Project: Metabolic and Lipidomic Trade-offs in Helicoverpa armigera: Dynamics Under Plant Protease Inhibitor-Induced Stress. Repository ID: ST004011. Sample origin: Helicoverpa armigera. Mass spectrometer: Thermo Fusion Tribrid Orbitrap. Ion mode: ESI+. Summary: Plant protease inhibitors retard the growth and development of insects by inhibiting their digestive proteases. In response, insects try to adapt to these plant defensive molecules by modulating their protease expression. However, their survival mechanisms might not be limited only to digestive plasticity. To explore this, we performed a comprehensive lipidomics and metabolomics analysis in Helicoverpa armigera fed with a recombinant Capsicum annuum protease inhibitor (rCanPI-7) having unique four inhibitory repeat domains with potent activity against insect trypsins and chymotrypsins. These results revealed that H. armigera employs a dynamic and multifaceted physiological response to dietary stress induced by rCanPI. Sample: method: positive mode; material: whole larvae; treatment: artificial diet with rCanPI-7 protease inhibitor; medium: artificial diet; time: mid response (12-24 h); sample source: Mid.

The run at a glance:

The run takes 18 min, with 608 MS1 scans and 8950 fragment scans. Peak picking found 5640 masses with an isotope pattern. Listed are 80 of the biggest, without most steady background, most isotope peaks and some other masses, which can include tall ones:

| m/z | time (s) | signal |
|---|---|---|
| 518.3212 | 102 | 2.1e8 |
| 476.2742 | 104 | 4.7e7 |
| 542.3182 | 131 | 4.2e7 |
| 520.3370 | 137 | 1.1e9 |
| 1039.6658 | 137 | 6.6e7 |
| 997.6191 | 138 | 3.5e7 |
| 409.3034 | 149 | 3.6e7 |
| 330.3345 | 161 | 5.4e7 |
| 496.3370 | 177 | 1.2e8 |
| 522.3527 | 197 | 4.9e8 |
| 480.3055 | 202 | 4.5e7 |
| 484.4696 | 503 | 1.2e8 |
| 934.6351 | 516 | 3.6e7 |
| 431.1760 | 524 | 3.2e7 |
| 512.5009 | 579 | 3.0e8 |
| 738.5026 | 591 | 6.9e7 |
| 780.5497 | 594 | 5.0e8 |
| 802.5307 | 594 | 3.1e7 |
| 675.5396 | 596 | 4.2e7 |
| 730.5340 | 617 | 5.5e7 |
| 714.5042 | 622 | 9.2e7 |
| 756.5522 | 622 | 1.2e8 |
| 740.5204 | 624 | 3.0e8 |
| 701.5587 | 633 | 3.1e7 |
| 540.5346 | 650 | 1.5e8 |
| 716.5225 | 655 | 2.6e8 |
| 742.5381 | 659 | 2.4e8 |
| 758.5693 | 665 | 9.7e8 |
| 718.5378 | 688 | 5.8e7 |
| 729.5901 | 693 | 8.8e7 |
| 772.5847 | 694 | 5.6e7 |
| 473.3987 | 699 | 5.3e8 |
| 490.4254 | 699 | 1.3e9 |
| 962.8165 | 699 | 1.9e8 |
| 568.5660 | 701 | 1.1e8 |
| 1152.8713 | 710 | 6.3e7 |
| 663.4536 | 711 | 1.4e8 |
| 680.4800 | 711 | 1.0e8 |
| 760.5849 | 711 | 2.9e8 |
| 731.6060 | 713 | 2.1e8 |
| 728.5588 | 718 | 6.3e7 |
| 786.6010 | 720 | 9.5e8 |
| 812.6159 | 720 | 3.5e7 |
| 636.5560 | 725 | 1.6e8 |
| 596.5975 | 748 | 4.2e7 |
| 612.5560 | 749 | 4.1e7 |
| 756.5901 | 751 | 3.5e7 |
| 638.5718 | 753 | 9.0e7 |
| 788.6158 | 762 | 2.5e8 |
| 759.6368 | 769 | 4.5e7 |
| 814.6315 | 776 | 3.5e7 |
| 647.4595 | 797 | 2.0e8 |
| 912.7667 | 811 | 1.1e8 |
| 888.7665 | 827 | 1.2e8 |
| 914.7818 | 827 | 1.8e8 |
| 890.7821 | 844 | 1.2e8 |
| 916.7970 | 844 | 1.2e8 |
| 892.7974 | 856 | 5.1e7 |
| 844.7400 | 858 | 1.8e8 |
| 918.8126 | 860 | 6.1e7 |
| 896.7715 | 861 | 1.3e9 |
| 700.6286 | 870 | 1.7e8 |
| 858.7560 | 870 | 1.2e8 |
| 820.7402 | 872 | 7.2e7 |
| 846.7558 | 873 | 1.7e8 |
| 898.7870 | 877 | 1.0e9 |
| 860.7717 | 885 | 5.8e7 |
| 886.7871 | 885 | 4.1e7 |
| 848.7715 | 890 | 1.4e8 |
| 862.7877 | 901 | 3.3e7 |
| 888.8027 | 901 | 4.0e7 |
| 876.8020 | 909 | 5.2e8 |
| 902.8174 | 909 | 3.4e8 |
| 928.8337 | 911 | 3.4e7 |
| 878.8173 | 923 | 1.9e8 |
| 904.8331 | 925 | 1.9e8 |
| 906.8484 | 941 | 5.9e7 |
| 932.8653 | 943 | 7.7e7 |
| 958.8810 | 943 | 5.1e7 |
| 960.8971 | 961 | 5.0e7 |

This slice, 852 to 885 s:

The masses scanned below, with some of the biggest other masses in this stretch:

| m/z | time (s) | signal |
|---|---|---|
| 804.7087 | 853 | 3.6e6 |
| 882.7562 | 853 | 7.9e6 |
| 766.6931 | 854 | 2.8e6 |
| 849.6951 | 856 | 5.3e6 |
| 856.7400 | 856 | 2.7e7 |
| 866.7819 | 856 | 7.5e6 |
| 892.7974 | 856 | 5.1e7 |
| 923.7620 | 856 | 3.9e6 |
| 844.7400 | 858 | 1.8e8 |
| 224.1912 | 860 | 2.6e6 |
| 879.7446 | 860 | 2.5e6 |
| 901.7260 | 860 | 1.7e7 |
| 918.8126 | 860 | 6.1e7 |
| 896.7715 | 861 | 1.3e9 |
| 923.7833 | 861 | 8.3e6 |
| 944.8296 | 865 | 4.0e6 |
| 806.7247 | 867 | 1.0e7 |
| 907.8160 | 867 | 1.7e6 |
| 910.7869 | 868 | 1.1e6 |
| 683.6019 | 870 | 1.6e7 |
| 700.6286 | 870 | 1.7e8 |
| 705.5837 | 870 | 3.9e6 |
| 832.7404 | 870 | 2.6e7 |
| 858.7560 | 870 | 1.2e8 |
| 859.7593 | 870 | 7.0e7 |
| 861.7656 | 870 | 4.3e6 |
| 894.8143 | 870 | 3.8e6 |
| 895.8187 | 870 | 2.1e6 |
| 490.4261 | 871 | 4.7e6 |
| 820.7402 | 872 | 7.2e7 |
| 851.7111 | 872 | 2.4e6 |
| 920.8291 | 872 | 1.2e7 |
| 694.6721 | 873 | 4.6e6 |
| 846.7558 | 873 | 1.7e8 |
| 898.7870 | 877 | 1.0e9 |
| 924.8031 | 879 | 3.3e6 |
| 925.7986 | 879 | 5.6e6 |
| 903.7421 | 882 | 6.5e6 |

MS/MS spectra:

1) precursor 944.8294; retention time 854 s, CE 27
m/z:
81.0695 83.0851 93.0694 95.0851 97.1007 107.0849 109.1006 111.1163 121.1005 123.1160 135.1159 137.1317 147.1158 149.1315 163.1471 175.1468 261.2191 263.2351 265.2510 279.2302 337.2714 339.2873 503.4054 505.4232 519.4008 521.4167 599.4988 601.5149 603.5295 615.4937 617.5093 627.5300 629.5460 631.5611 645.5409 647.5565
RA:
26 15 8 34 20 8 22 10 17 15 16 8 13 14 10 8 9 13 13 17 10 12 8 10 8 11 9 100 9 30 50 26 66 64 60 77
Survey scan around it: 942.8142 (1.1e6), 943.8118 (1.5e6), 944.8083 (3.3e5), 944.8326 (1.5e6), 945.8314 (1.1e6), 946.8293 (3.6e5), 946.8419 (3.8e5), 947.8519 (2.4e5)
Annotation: Ion formula probably C59H110NO7+.
Assigned peaks:
  81.0695 = C6H9+
  83.0851 = C6H11+
  93.0694 = C7H9+
  95.0851 = C7H11+
  97.1007 = C7H13+
  107.0849 = C8H11+
  109.1006 = C8H13+
  111.1163 = C8H15+
  121.1005 = C9H13+
  123.1160 = C9H15+
  135.1159 = C10H15+
  137.1317 = C10H17+
  147.1158 = C11H15+
  149.1315 = C11H17+
  163.1471 = C12H19+
  175.1468 = C13H19+
  261.2191 = C18H29O+
  263.2351 = C18H31O+
  265.2510 = C18H33O+
  279.2302 = C18H31O2+
  337.2714 = C21H37O3+
  339.2873 = C21H39O3+
  503.4054 = C32H55O4+
  505.4232 = C32H57O4+
  521.4167 = C32H57O5+
  599.4988 = C39H67O4+
  601.5149 = C39H69O4+
  603.5295 = C39H71O4+
  615.4937 = C39H67O5+
  617.5093 = C39H69O5+
  627.5300 = C41H71O4+
  629.5460 = C41H73O4+
  631.5611 = C41H75O4+
  645.5409 = C41H73O5+
  647.5565 = C41H75O5+

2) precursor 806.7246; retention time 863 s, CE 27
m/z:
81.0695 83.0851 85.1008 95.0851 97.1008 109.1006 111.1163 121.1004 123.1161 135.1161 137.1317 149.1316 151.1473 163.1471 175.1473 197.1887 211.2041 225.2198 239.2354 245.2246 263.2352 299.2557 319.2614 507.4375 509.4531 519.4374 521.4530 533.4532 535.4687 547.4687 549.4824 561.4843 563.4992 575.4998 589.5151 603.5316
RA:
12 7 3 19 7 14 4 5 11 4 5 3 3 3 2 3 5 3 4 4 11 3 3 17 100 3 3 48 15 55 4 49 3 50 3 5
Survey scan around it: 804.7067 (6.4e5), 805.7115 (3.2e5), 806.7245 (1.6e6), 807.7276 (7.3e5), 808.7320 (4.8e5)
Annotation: Ion formula probably C50H96NO6+.
Assigned peaks:
  81.0695 = C6H9+
  83.0851 = C6H11+
  95.0851 = C7H11+
  97.1008 = C7H13+
  109.1006 = C8H13+
  121.1004 = C9H13+
  123.1161 = C9H15+
  135.1161 = C10H15+
  137.1317 = C10H17+
  211.2041 = C14H27O+
  263.2352 = C18H31O+
  507.4375 = C32H59O4+
  509.4531 = C32H61O4+
  533.4532 = C34H61O4+
  535.4687 = C34H63O4+
  547.4687 = C35H63O4+
  561.4843 = C36H65O4+
  575.4998 = C37H67O4+
  603.5316 = C39H71O4+

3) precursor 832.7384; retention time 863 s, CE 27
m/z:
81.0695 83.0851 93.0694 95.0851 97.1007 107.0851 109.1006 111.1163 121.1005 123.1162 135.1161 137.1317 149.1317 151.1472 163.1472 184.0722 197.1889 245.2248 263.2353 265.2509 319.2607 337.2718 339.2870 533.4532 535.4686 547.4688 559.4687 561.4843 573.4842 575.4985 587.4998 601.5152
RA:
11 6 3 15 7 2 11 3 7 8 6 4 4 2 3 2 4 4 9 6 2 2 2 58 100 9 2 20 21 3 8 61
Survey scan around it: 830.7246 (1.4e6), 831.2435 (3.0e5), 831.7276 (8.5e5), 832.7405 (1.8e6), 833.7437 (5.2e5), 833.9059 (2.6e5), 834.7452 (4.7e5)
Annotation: Ion C52H98NO6+, likely [M+NH4]+ of C52H94O6; structure open. Class: Glycerolipids.
Assigned peaks:
  81.0695 = C6H9+
  83.0851 = C6H11+
  95.0851 = C7H11+
  97.1007 = C7H13+
  109.1006 = C8H13+
  121.1005 = C9H13+
  123.1162 = C9H15+
  135.1161 = C10H15+
  137.1317 = C10H17+
  197.1889 = C13H25O+
  263.2353 = C18H31O+
  265.2509 = C18H33O+
  533.4532 = C34H61O4+
  535.4686 = C34H63O4+
  547.4688 = C35H63O4+
  561.4843 = C36H65O4+
  573.4842 = C37H65O4+
  587.4998 = C38H67O4+
  601.5152 = C39H69O4+

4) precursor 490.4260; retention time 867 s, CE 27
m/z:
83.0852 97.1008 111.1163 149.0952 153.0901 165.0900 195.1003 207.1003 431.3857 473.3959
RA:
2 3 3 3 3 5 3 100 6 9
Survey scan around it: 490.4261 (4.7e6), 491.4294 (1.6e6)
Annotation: [M+NH4]+ of C31H52O3: alpha-TOCHOPHERYL ACETATE, CC(=O)Oc1c(C)c(C)c2c(c1C)CCC(C)(CCCC(C)CCCC(C)CCCC(C)C)O2, or an isomer much like it.
Candidates for C31H52O3 [M+NH4]+, with the chance of each:
  39% alpha-TOCHOPHERYL ACETATE, CC(=O)Oc1c(C)c(C)c2c(c1C)CCC(C)(CCCC(C)CCCC(C)CCCC(C)C)O2
  5% CCCCCCCCCCCCCCCCC1(C)CCc2c(C)c(OC(C)=O)c(C)c(C)c2O1
  4% CC(=O)Oc1c(C)c(C)c2c(c1C)CCC(C)(CCCCC(C)CCCC(C)CCC(C)C)O2
  3% CCC(C)CCCC(C)CCCC(C)CCC1(C)CCc2c(C)c(OC(C)=O)c(C)c(C)c2O1
  3% CCC(CCCC(C)CCCC(C)C)CCC1(C)CCc2c(C)c(OC(C)=O)c(C)c(C)c2O1
  46% other
Assigned peaks:
  165.0900 = C10H13O2+
  207.1003 = C12H15O3+
  431.3857 = C29H51O2+ (loss of C2H5NO)
  473.3959 = C31H53O3+ (loss of NH3)

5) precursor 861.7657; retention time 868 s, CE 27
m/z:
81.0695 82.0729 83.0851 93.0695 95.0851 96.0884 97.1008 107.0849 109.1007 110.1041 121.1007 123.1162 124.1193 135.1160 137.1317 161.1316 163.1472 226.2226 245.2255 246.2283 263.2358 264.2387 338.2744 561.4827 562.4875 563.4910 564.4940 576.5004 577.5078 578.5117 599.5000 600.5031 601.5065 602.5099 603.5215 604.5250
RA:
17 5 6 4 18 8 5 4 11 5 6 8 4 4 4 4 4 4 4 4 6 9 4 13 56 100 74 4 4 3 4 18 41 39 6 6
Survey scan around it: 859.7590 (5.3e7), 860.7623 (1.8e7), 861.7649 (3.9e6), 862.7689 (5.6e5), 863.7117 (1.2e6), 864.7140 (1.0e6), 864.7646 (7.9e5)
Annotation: Composition C53H101N2O6+; not identified further. Another ion of the same compound would help confirm this.
Assigned peaks:
  81.0695 = C6H9+
  83.0851 = C6H11+
  95.0851 = C7H11+
  97.1008 = C7H13+
  109.1007 = C8H13+
  121.1007 = C9H13+
  123.1162 = C9H15+
  135.1160 = C10H15+
  245.2255 = C18H29+
  263.2358 = C18H31O+
  563.4910 = C31H67N2O6+
  564.4940 = C35H66NO4+
  601.5065 = C34H69N2O6+
  602.5099 = C38H68NO4+
  603.5215 = C34H71N2O6+
  604.5250 = C38H70NO4+

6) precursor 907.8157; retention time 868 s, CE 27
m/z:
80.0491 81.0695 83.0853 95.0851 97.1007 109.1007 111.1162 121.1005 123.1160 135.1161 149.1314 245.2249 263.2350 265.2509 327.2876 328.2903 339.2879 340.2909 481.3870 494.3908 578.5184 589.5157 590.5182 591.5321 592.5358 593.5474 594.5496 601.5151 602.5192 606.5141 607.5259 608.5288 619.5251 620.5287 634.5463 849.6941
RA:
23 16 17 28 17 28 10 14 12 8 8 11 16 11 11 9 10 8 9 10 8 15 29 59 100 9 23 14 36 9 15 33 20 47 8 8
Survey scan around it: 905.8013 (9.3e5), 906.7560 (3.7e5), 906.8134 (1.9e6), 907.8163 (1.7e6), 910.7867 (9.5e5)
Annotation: Composition C55H107N2O7+; not identified further. Another ion of the same compound would help confirm this.
Assigned peaks:
  80.0491 = C5H6N+
  81.0695 = C6H9+
  83.0853 = C6H11+
  95.0851 = C7H11+
  97.1007 = C7H13+
  109.1007 = C8H13+
  111.1162 = C8H15+
  121.1005 = C9H13+
  123.1160 = C9H15+
  135.1161 = C10H15+
  149.1314 = C11H17+
  245.2249 = C18H29+
  263.2350 = C18H31O+
  265.2509 = C18H33O+
  327.2876 = C20H39O3+
  339.2879 = C21H39O3+
  593.5474 = C38H73O4+
  594.5496 = C37H72NO4+
  601.5151 = C34H69N2O6+
  608.5288 = C37H70NO5+

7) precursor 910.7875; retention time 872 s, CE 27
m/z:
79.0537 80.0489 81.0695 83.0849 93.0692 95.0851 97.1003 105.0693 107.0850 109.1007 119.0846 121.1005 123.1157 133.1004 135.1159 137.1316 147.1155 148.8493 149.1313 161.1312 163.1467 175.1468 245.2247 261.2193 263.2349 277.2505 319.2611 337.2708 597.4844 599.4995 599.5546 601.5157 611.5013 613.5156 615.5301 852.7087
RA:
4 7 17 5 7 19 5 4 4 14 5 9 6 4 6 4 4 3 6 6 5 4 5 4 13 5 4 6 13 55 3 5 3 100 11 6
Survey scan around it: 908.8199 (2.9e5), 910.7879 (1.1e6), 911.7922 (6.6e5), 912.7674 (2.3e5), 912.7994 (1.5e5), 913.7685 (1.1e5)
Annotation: Ion C58H104NO6+, likely [M+NH4]+ of C58H100O6; structure open. Class: Glycerolipids.
Assigned peaks:
  81.0695 = C6H9+
  83.0849 = C6H11+
  93.0692 = C7H9+
  95.0851 = C7H11+
  97.1003 = C7H13+
  107.0850 = C8H11+
  109.1007 = C8H13+
  119.0846 = C9H11+
  121.1005 = C9H13+
  123.1157 = C9H15+
  135.1159 = C10H15+
  147.1155 = C11H15+
  149.1313 = C11H17+
  161.1312 = C12H17+
  163.1467 = C12H19+
  245.2247 = C18H29+
  263.2349 = C18H31O+
  277.2505 = C19H33O+
  337.2708 = C21H37O3+
  597.4844 = C39H65O4+
  599.4995 = C39H67O4+
  601.5157 = C39H69O4+
  613.5156 = C40H69O4+
  615.5301 = C40H71O4+
  852.7087 = C54H94NO6+ (loss of C4H10)

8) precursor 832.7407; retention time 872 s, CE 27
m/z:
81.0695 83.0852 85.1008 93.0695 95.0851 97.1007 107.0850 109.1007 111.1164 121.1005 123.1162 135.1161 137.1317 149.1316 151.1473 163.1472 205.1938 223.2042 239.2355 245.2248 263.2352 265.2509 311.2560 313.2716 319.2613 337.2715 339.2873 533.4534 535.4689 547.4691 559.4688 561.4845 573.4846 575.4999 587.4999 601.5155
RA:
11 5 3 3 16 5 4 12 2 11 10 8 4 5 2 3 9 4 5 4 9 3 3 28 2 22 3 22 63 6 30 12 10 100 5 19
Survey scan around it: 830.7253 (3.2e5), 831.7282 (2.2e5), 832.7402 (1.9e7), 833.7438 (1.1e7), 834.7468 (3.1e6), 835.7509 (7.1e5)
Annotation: Ion C52H98NO6+, likely [M+NH4]+ of C52H94O6; structure open. Class: Glycerolipids.
Assigned peaks:
  81.0695 = C6H9+
  83.0852 = C6H11+
  95.0851 = C7H11+
  97.1007 = C7H13+
  109.1007 = C8H13+
  121.1005 = C9H13+
  123.1162 = C9H15+
  135.1161 = C10H15+
  137.1317 = C10H17+
  149.1316 = C11H17+
  205.1938 = C15H25+
  223.2042 = C15H27O+
  239.2355 = C16H31O+
  245.2248 = C18H29+
  263.2352 = C18H31O+
  313.2716 = C19H37O3+
  337.2715 = C21H37O3+
  533.4534 = C34H61O4+
  535.4689 = C34H63O4+
  547.4691 = C35H63O4+
  559.4688 = C36H63O4+
  561.4845 = C36H65O4+
  573.4846 = C37H65O4+
  575.4999 = C37H67O4+
  587.4999 = C38H67O4+
  601.5155 = C39H69O4+

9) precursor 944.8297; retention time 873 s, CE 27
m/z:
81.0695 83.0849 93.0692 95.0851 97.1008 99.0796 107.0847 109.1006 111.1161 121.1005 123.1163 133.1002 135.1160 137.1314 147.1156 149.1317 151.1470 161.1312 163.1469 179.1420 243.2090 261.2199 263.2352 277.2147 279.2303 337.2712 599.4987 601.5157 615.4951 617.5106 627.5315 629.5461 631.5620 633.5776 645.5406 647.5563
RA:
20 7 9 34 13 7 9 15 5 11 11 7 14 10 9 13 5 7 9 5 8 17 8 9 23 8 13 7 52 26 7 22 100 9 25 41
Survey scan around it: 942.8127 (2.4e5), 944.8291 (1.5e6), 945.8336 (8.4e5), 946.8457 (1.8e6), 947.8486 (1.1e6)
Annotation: Ion formula probably C59H110NO7+.
Assigned peaks:
  81.0695 = C6H9+
  83.0849 = C6H11+
  93.0692 = C7H9+
  95.0851 = C7H11+
  97.1008 = C7H13+
  99.0796 = C6H11O+
  107.0847 = C8H11+
  109.1006 = C8H13+
  111.1161 = C8H15+
  121.1005 = C9H13+
  123.1163 = C9H15+
  133.1002 = C10H13+
  135.1160 = C10H15+
  137.1314 = C10H17+
  147.1156 = C11H15+
  149.1317 = C11H17+
  151.1470 = C11H19+
  161.1312 = C12H17+
  163.1469 = C12H19+
  179.1420 = C12H19O+
  243.2090 = C18H27+
  261.2199 = C18H29O+
  263.2352 = C18H31O+
  277.2147 = C18H29O2+
  279.2303 = C18H31O2+
  337.2712 = C21H37O3+
  599.4987 = C39H67O4+
  601.5157 = C39H69O4+
  615.4951 = C39H67O5+
  617.5106 = C39H69O5+
  627.5315 = C41H71O4+
  629.5461 = C41H73O4+
  631.5620 = C41H75O4+
  633.5776 = C41H77O4+
  645.5406 = C41H73O5+
  647.5563 = C41H75O5+

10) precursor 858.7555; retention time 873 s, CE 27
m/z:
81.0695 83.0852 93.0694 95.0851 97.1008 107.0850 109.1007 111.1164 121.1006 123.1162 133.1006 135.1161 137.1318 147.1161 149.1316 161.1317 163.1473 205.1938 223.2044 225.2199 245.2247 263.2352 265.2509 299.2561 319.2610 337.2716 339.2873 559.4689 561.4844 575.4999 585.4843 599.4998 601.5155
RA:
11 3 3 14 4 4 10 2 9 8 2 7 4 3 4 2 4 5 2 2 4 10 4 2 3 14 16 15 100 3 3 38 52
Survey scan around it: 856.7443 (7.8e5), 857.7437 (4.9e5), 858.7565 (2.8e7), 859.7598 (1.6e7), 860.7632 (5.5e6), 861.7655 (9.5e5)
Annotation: Ion C54H100NO6+, likely [M+NH4]+ of C54H96O6; structure open.
Assigned peaks:
  81.0695 = C6H9+
  95.0851 = C7H11+
  109.1007 = C8H13+
  121.1006 = C9H13+
  123.1162 = C9H15+
  135.1161 = C10H15+
  149.1316 = C11H17+
  205.1938 = C15H25+
  263.2352 = C18H31O+
  265.2509 = C18H33O+
  337.2716 = C21H37O3+
  339.2873 = C21H39O3+
  559.4689 = C36H63O4+
  561.4844 = C36H65O4+
  599.4998 = C39H67O4+
  601.5155 = C39H69O4+

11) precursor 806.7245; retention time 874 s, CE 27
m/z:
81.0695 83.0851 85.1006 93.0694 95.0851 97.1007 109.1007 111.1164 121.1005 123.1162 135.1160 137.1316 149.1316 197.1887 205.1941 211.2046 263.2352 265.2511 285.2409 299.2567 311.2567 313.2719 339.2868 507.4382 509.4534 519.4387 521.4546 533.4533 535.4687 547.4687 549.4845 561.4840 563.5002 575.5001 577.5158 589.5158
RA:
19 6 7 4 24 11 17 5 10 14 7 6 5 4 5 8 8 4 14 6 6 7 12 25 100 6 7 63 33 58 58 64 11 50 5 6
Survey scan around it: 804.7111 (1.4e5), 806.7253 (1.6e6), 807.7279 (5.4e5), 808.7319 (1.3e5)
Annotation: Ion formula probably C50H96NO6+.
Assigned peaks:
  81.0695 = C6H9+
  83.0851 = C6H11+
  85.1006 = C6H13+
  93.0694 = C7H9+
  95.0851 = C7H11+
  97.1007 = C7H13+
  109.1007 = C8H13+
  111.1164 = C8H15+
  121.1005 = C9H13+
  123.1162 = C9H15+
  135.1160 = C10H15+
  137.1316 = C10H17+
  149.1316 = C11H17+
  197.1887 = C13H25O+
  205.1941 = C15H25+
  211.2046 = C14H27O+
  263.2352 = C18H31O+
  265.2511 = C18H33O+
  285.2409 = C17H33O3+
  299.2567 = C18H35O3+
  311.2567 = C19H35O3+
  313.2719 = C19H37O3+
  339.2868 = C21H39O3+
  507.4382 = C32H59O4+
  509.4534 = C32H61O4+
  519.4387 = C33H59O4+
  521.4546 = C33H61O4+
  533.4533 = C34H61O4+
  535.4687 = C34H63O4+
  547.4687 = C35H63O4+
  549.4845 = C35H65O4+
  561.4840 = C36H65O4+
  563.5002 = C36H67O4+
  575.5001 = C37H67O4+
  577.5158 = C37H69O4+
  589.5158 = C38H69O4+

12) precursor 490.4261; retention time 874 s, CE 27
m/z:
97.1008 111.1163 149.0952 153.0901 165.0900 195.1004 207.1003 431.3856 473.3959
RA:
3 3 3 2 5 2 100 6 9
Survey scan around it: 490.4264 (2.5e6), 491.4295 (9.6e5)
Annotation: [M+NH4]+ of C31H52O3: alpha-TOCHOPHERYL ACETATE, CC(=O)Oc1c(C)c(C)c2c(c1C)CCC(C)(CCCC(C)CCCC(C)CCCC(C)C)O2, or an isomer much like it.
Candidates for C31H52O3 [M+NH4]+, with the chance of each:
  39% alpha-TOCHOPHERYL ACETATE, CC(=O)Oc1c(C)c(C)c2c(c1C)CCC(C)(CCCC(C)CCCC(C)CCCC(C)C)O2
  5% CCCCCCCCCCCCCCCCC1(C)CCc2c(C)c(OC(C)=O)c(C)c(C)c2O1
  4% CC(=O)Oc1c(C)c(C)c2c(c1C)CCC(C)(CCCCC(C)CCCC(C)CCC(C)C)O2
  3% CCC(C)CCCC(C)CCCC(C)CCC1(C)CCc2c(C)c(OC(C)=O)c(C)c(C)c2O1
  3% CCC(CCCC(C)CCCC(C)C)CCC1(C)CCc2c(C)c(OC(C)=O)c(C)c(C)c2O1
  46% other
Assigned peaks:
  165.0900 = C10H13O2+
  207.1003 = C12H15O3+
  431.3856 = C29H51O2+ (loss of C2H5NO)
  473.3959 = C31H53O3+ (loss of NH3)

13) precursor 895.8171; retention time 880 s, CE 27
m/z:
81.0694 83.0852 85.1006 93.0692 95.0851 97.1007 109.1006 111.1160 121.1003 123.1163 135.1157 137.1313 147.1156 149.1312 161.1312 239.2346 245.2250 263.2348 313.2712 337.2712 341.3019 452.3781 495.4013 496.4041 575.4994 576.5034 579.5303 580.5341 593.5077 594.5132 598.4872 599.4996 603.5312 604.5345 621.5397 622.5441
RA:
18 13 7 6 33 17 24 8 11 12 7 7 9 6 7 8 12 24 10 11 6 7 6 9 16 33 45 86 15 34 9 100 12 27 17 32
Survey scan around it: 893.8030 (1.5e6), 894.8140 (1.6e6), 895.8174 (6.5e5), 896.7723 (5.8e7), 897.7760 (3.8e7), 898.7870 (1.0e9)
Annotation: Composition C55H108NO7+; not identified further. The selected precursor is its M+1 isotope peak.

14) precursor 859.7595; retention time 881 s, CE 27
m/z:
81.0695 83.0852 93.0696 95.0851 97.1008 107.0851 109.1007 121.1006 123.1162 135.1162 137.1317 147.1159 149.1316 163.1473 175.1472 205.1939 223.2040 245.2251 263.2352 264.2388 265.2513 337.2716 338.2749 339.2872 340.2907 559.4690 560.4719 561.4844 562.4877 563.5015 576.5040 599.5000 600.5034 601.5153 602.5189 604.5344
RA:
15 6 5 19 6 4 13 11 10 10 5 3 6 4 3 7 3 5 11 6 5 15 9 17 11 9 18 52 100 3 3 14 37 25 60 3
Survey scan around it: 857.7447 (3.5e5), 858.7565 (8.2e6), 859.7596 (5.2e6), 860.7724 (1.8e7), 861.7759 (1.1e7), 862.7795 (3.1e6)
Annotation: Ion formula probably C54H100NO6+.

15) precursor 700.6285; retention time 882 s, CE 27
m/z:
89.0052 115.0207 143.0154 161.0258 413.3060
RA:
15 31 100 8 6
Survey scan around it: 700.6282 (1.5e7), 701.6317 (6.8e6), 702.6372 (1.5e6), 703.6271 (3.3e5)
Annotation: Ion formula probably C42H86NO4S+. Another ion of the same compound would help confirm this.
Assigned peaks:
  89.0052 = C3H5OS+
  115.0207 = C5H7OS+
  143.0154 = C6H7O2S+
  161.0258 = C6H9O3S+

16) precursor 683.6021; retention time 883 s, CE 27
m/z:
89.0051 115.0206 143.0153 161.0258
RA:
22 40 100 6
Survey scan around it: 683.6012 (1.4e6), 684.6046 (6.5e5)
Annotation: Appears at about the same time as scan 15, and together they fit one molecule, C42H82O4S, as [M+NH4]+ there and [M+H]+ here. That would make the ion C42H83O4S+.
Candidates for C42H82O4S [M+H]+, with the chance of each:
  45% octadecyl 3-(3-octadecoxy-3-oxopropyl)sulfanylpropanoate, CCCCCCCCCCCCCCCCCCOC(=O)CCSCCC(=O)OCCCCCCCCCCCCCCCCCC
  4% CC(C)CCCCCCCCCCCCCCCOC(=O)CCSCCC(=O)OCCCCCCCCCCCCCCCC(C)C
  51% other
Assigned peaks:
  89.0051 = C3H5OS+
  115.0206 = C5H7OS+
  143.0153 = C6H7O2S+
  161.0258 = C6H9O3S+

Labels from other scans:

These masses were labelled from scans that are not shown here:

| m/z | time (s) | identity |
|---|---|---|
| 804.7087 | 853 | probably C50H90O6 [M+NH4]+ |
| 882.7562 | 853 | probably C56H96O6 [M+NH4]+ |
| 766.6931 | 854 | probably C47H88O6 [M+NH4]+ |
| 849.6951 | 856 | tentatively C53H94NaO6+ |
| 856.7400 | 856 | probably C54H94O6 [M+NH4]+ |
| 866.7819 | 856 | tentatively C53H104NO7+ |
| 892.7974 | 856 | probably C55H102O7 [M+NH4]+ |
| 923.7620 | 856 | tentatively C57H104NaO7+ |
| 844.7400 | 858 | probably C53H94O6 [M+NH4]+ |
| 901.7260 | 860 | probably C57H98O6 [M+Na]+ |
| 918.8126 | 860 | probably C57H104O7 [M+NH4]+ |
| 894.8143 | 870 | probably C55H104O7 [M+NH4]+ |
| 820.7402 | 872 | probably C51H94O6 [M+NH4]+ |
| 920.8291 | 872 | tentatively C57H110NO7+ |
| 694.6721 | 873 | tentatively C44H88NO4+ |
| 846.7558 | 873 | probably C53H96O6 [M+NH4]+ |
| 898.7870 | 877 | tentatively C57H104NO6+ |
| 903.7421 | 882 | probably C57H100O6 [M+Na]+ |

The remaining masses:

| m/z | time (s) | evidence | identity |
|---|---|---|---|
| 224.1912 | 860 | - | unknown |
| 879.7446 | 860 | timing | probably [M+H]+ of the molecule that gives 901.7260 (C57H98O6) |
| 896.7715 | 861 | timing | probably [M+NH4]+ of the molecule that gives 901.7260 (C57H98O6) |
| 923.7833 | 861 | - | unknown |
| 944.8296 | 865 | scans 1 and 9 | tentatively C59H110NO7+ |
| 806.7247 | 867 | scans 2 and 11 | tentatively C50H96NO6+ |
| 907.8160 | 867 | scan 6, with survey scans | probably an isotope peak of 906.8130, and not the ion that its scan alone suggests |
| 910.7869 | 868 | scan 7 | probably C58H100O6 [M+NH4]+ |
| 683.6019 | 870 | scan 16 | probably C42H82O4S [M+H]+ |
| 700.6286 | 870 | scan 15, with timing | probably [M+NH4]+ of the molecule that gives 683.6019 (C42H82O4S) |
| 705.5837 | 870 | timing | probably [M+Na]+ of the molecule that gives 683.6019 (C42H82O4S) |
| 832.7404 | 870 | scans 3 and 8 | probably C52H94O6 [M+NH4]+ |
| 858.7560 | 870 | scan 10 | probably C54H96O6 [M+NH4]+ |
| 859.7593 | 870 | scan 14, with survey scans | probably an isotope peak of 858.7560 |
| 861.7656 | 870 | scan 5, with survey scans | probably an isotope peak of 858.7560, and not the ion that its scan alone suggests |
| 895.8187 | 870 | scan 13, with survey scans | probably an isotope peak of 894.8143 |
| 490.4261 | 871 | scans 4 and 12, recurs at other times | alpha-TOCHOPHERYL ACETATE or an isomer, C31H52O3 [M+NH4]+ (perhaps background, or a peak's tail) |
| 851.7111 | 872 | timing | probably [M+Na]+ of the molecule that gives 846.7558 (C53H96O6) |
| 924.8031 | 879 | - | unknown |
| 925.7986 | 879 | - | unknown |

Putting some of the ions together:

- At 860 s, 3 masses probably come from one molecule, C57H98O6: 901.7260 [M+Na]+, 879.7446 [M+H]+ and 896.7715 [M+NH4]+.
- At 870 s, 3 masses probably come from one molecule, C42H82O4S: 683.6019 [M+H]+, 705.5837 [M+Na]+ and 700.6286 [M+NH4]+.
- At 873 s, 2 masses probably come from one molecule, C53H96O6: 846.7558 [M+NH4]+ and 851.7111 [M+Na]+.